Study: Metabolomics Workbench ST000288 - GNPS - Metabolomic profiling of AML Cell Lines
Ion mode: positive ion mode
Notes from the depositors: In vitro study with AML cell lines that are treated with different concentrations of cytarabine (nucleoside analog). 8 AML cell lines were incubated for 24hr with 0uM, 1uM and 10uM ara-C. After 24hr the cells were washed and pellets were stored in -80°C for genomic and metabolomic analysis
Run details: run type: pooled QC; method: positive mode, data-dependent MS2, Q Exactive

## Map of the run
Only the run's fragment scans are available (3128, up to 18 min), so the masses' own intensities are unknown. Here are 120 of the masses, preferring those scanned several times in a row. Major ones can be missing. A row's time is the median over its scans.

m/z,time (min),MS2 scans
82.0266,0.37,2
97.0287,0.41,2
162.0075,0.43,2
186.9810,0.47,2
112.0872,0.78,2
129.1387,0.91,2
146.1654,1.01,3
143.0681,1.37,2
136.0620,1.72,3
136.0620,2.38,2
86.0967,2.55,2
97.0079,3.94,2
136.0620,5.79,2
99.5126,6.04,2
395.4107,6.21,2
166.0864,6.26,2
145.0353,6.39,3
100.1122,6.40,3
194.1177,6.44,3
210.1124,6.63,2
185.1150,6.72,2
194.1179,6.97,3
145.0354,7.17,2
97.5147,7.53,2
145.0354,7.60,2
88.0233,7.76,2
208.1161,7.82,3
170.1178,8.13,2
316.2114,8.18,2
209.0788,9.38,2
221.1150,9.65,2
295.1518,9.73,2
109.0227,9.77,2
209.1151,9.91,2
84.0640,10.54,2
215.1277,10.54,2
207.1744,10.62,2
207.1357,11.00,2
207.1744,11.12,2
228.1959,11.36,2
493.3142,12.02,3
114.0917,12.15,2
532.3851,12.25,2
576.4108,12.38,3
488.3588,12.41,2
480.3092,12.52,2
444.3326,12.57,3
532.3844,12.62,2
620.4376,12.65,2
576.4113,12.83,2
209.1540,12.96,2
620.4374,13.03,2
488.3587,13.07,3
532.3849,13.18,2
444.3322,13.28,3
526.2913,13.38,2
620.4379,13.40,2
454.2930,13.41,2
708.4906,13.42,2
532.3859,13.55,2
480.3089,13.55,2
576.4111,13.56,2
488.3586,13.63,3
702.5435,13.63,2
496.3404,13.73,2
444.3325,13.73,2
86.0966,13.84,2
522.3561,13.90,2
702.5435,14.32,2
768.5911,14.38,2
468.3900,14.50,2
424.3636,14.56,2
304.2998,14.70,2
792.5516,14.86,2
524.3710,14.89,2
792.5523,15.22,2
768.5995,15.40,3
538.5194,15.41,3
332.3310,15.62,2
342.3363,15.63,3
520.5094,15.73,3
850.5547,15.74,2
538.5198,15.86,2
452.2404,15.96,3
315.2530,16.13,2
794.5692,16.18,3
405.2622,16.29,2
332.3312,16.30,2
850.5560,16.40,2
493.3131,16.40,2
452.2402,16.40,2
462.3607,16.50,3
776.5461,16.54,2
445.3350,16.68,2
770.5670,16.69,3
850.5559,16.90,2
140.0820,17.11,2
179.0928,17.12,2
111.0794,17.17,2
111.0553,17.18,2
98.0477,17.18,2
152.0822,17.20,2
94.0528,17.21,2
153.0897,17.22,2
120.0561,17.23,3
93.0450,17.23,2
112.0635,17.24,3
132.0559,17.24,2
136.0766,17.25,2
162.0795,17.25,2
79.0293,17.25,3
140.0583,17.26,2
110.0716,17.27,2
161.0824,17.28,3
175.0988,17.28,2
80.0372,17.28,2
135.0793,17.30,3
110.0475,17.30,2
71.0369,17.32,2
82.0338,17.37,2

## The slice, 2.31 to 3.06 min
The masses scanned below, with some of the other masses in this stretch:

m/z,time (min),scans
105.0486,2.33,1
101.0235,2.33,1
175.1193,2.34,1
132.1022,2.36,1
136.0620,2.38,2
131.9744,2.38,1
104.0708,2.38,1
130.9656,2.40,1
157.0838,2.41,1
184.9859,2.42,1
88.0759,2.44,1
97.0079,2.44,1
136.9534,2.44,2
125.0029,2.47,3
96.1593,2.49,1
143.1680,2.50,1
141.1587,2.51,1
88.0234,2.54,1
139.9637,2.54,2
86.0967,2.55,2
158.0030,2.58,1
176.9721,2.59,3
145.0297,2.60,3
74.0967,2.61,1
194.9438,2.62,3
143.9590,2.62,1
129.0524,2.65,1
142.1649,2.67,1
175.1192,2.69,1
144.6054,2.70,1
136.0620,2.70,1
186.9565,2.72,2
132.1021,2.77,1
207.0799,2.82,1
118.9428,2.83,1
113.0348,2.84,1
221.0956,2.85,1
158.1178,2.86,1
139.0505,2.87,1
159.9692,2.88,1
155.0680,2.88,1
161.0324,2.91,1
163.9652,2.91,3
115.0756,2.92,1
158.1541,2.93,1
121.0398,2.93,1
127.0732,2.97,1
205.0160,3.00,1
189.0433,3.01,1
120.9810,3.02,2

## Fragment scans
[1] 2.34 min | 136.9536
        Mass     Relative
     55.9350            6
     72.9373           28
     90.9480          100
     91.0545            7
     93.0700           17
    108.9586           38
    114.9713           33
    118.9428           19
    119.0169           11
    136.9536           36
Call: Likely inorganic or metal-containing ion.

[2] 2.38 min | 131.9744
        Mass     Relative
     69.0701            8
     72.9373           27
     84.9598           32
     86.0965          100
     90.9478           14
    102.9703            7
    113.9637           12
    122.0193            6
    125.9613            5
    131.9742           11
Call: Likely inorganic or metal-containing ion.

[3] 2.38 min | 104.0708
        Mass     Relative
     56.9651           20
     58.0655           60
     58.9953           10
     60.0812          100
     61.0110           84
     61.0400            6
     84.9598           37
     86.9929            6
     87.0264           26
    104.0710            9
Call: Ion C4H10NO2+, likely [M+H]+ of C4H9NO2; structure open.

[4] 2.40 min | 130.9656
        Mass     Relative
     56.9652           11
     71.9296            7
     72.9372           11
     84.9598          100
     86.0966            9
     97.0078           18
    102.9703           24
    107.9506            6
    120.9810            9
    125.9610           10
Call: Likely inorganic or metal-containing ion.

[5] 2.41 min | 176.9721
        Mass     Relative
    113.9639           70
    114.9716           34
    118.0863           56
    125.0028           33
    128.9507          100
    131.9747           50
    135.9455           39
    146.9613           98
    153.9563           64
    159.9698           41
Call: Likely inorganic or metal-containing ion.

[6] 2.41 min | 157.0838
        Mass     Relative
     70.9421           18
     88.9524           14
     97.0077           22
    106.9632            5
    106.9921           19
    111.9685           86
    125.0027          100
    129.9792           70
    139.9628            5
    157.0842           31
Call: Tentative composition C6H14NaO3+. This spectrum alone may not be enough to confirm it. Much of the strong signal is not assigned to this ion.

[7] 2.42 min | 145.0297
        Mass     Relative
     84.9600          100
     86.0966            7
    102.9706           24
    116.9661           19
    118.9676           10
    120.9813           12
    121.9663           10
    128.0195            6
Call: Likely inorganic or metal-containing ion.

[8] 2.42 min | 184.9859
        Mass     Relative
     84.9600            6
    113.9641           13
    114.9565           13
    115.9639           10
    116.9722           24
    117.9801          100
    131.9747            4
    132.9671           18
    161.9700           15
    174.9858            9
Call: Likely inorganic or metal-containing ion.

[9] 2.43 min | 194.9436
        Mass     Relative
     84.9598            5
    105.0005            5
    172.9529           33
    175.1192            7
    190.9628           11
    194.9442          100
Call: Likely inorganic or metal-containing ion.

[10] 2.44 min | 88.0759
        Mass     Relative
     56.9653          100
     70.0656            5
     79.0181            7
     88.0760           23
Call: Tentative composition C4H10NO+. Much of the strong signal is not assigned to this ion.

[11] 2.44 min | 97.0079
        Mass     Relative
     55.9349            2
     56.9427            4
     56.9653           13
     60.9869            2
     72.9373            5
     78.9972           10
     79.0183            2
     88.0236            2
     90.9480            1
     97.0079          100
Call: Likely inorganic or metal-containing ion. This scan alone may not settle the call.

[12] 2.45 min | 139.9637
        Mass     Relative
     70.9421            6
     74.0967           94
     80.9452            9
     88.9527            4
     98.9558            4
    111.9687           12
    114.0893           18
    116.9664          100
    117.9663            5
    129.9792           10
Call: Likely inorganic or metal-containing ion.

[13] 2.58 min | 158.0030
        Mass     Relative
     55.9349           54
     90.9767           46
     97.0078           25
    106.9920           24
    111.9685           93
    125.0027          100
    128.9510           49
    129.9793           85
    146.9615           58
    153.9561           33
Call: Likely inorganic or metal-containing ion.

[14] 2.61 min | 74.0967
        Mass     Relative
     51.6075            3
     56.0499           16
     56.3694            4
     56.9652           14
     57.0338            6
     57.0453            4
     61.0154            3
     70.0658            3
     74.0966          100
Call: Tentative composition C4H12N+.

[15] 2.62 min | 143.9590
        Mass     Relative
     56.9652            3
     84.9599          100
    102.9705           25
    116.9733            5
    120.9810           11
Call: Likely inorganic or metal-containing ion.

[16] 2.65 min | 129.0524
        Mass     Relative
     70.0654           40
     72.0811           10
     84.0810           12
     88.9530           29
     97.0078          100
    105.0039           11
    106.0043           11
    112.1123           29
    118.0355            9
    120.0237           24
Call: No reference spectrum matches. No formula scored well.

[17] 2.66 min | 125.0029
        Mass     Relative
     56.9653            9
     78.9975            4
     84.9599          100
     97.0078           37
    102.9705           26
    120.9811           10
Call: Likely inorganic or metal-containing ion.

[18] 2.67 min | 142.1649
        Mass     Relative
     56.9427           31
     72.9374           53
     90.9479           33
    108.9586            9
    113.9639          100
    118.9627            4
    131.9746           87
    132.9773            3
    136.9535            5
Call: Likely inorganic or metal-containing ion.

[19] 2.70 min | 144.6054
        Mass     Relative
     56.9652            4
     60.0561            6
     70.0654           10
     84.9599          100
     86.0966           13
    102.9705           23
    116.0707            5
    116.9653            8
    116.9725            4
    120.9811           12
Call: Likely inorganic or metal-containing ion.

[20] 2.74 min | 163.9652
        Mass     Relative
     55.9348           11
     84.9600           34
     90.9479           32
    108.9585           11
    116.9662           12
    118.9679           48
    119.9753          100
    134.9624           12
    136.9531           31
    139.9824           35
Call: Likely inorganic or metal-containing ion.

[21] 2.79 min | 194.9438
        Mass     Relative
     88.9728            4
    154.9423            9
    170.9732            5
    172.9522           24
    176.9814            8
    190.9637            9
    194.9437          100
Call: Likely inorganic or metal-containing ion.

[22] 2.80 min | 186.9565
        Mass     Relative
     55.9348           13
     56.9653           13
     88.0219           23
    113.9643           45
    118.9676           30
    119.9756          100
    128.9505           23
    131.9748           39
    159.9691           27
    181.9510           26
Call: Likely inorganic or metal-containing ion.

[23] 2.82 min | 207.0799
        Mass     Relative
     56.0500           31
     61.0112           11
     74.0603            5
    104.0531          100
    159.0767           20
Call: Likely Methionylglycine, CSCCC(N)C(=O)NCC(=O)O or a close isomer (C7H14N2O3S, [M+H]+). Likely class: Carboxylic acids and derivatives.
Fragment ions:
  159.0767: C6H11N2O3+ (loss of CH4S)
  104.0531: C4H10NS+ (loss of C3H5NO3)
  74.0603: C3H8NO+ (loss of C4H7NO2S)
  61.0112: C2H5S+ (loss of C5H10N2O3)
  56.0500: C3H6N+ (loss of C4H9NO3S)

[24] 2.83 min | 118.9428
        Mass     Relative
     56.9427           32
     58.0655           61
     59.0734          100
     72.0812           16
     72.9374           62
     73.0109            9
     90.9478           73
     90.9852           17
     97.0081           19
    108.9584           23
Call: Reads as iron adduct ion (FeCH3O3+).

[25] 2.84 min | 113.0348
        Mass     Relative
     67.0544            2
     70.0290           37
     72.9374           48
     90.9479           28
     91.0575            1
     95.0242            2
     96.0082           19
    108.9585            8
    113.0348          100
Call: [M+H]+ of C4H4N2O2, probably Uracil, O=c1cc[nH]c(=O)[nH]1.

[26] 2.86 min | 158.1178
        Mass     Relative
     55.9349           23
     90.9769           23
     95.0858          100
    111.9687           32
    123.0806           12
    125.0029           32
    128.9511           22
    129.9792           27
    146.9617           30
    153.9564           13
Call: Ion formula C8H16NO2+; adduct and structure open. Much of the strong signal is not assigned to this ion.

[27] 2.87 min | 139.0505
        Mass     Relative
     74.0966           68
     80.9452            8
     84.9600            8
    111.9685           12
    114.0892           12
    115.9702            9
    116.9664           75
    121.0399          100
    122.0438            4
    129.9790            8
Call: Tentative composition C6H7N2O2+. This scan alone may not settle the call. Much of the strong signal is not assigned to this ion.

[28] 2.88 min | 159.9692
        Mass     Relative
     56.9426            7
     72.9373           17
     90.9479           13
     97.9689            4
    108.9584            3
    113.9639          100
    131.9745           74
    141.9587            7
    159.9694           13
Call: Likely inorganic or metal-containing ion.

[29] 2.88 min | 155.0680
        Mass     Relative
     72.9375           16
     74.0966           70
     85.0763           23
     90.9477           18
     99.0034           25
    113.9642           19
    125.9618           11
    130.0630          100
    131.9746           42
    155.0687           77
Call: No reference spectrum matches. No formula scored well.

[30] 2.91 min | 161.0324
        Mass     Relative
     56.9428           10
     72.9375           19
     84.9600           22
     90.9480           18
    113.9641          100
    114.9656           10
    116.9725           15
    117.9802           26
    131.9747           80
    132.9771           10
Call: Likely inorganic or metal-containing ion.

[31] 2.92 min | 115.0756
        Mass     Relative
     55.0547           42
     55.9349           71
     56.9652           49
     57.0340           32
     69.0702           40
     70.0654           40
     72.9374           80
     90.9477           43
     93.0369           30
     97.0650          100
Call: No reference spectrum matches. No formula scored well. Mass differences fit H2O to 97.0650, CH2O2 to 69.0702, C2H4O2 to 55.0547.

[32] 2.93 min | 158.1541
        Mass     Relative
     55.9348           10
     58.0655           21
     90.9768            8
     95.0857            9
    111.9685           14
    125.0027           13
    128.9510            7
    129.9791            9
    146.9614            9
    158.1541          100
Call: [M+H]+ of C9H19NO; best candidate, uncertain: 2,2,6,6-Tetramethyl-4-piperidinol, CC1(C)CC(O)CC(C)(C)N1.

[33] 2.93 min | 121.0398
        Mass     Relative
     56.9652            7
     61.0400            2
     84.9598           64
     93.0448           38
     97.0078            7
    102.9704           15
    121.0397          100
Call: Ion formula C6H5N2O+; adduct and structure open.

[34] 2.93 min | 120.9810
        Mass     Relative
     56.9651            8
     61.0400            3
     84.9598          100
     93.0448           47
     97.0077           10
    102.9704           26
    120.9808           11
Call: Likely inorganic or metal-containing ion.

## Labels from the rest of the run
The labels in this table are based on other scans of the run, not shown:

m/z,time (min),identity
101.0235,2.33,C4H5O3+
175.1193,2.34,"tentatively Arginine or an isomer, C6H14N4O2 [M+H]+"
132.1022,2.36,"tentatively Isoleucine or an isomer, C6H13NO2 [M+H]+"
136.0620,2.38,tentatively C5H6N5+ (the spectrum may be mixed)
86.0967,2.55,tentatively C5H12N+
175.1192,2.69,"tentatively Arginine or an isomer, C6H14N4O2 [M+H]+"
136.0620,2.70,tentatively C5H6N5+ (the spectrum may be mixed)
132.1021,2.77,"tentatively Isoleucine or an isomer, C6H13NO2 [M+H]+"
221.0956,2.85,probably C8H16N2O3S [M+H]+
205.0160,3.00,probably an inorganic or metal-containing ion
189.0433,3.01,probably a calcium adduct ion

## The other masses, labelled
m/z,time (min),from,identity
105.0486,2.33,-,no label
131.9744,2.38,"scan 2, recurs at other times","probably an inorganic or metal-containing ion (perhaps background, or a peak's tail)"
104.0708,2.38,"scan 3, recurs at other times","probably C4H9NO2 [M+H]+ (perhaps background, or a peak's tail)"
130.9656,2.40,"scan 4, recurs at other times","probably an inorganic or metal-containing ion (perhaps background, or a peak's tail)"
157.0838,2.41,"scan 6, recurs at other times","tentatively C6H14NaO3+ (the spectrum may be mixed) (perhaps background, or a peak's tail)"
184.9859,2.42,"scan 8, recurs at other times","probably an inorganic or metal-containing ion (perhaps background, or a peak's tail)"
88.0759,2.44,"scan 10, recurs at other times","tentatively C4H10NO+ (the spectrum may be mixed) (perhaps background, or a peak's tail)"
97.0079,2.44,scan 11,probably an inorganic or metal-containing ion
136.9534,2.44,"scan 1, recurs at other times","probably an inorganic or metal-containing ion (perhaps background, or a peak's tail)"
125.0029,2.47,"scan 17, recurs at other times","probably an inorganic or metal-containing ion (perhaps background, or a peak's tail)"
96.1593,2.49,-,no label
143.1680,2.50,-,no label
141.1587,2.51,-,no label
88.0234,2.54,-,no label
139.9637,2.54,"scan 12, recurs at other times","probably an inorganic or metal-containing ion (perhaps background, or a peak's tail)"
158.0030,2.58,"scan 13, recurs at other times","probably an inorganic or metal-containing ion (perhaps background, or a peak's tail)"
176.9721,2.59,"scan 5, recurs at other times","probably an inorganic or metal-containing ion (perhaps background, or a peak's tail)"
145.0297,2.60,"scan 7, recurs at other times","probably an inorganic or metal-containing ion (perhaps background, or a peak's tail)"
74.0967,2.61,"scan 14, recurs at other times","tentatively C4H12N+ (perhaps background, or a peak's tail)"
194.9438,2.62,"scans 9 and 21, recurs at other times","probably an inorganic or metal-containing ion (perhaps background, or a peak's tail)"
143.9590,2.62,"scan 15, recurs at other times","probably an inorganic or metal-containing ion (perhaps background, or a peak's tail)"
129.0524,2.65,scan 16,no label
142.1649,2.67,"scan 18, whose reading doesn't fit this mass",no label
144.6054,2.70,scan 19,probably an inorganic or metal-containing ion
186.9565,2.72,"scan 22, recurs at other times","probably an inorganic or metal-containing ion (perhaps background, or a peak's tail)"
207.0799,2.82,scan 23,"likely Methionylglycine or an isomer, C7H14N2O3S [M+H]+"
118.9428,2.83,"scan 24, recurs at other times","probably an iron adduct ion (perhaps background, or a peak's tail)"
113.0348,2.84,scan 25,"likely Uracil, C4H4N2O2 [M+H]+"
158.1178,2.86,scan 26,probably C8H16NO2+ (the spectrum may be mixed)
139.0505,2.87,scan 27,tentatively C6H7N2O2+ (the spectrum may be mixed)
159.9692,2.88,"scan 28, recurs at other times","probably an inorganic or metal-containing ion (perhaps background, or a peak's tail)"
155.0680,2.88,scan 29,no label
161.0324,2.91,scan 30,probably an inorganic or metal-containing ion
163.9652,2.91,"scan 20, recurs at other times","probably an inorganic or metal-containing ion (perhaps background, or a peak's tail)"
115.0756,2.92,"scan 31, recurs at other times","no label (perhaps background, or a peak's tail)"
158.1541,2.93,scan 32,"tentatively 2,2,6,6-Tetramethyl-4-piperidinol, C9H19NO [M+H]+, usually a lab contaminant"
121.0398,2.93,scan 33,probably C6H5N2O+
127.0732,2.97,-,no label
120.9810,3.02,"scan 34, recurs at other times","probably an inorganic or metal-containing ion (perhaps background, or a peak's tail)"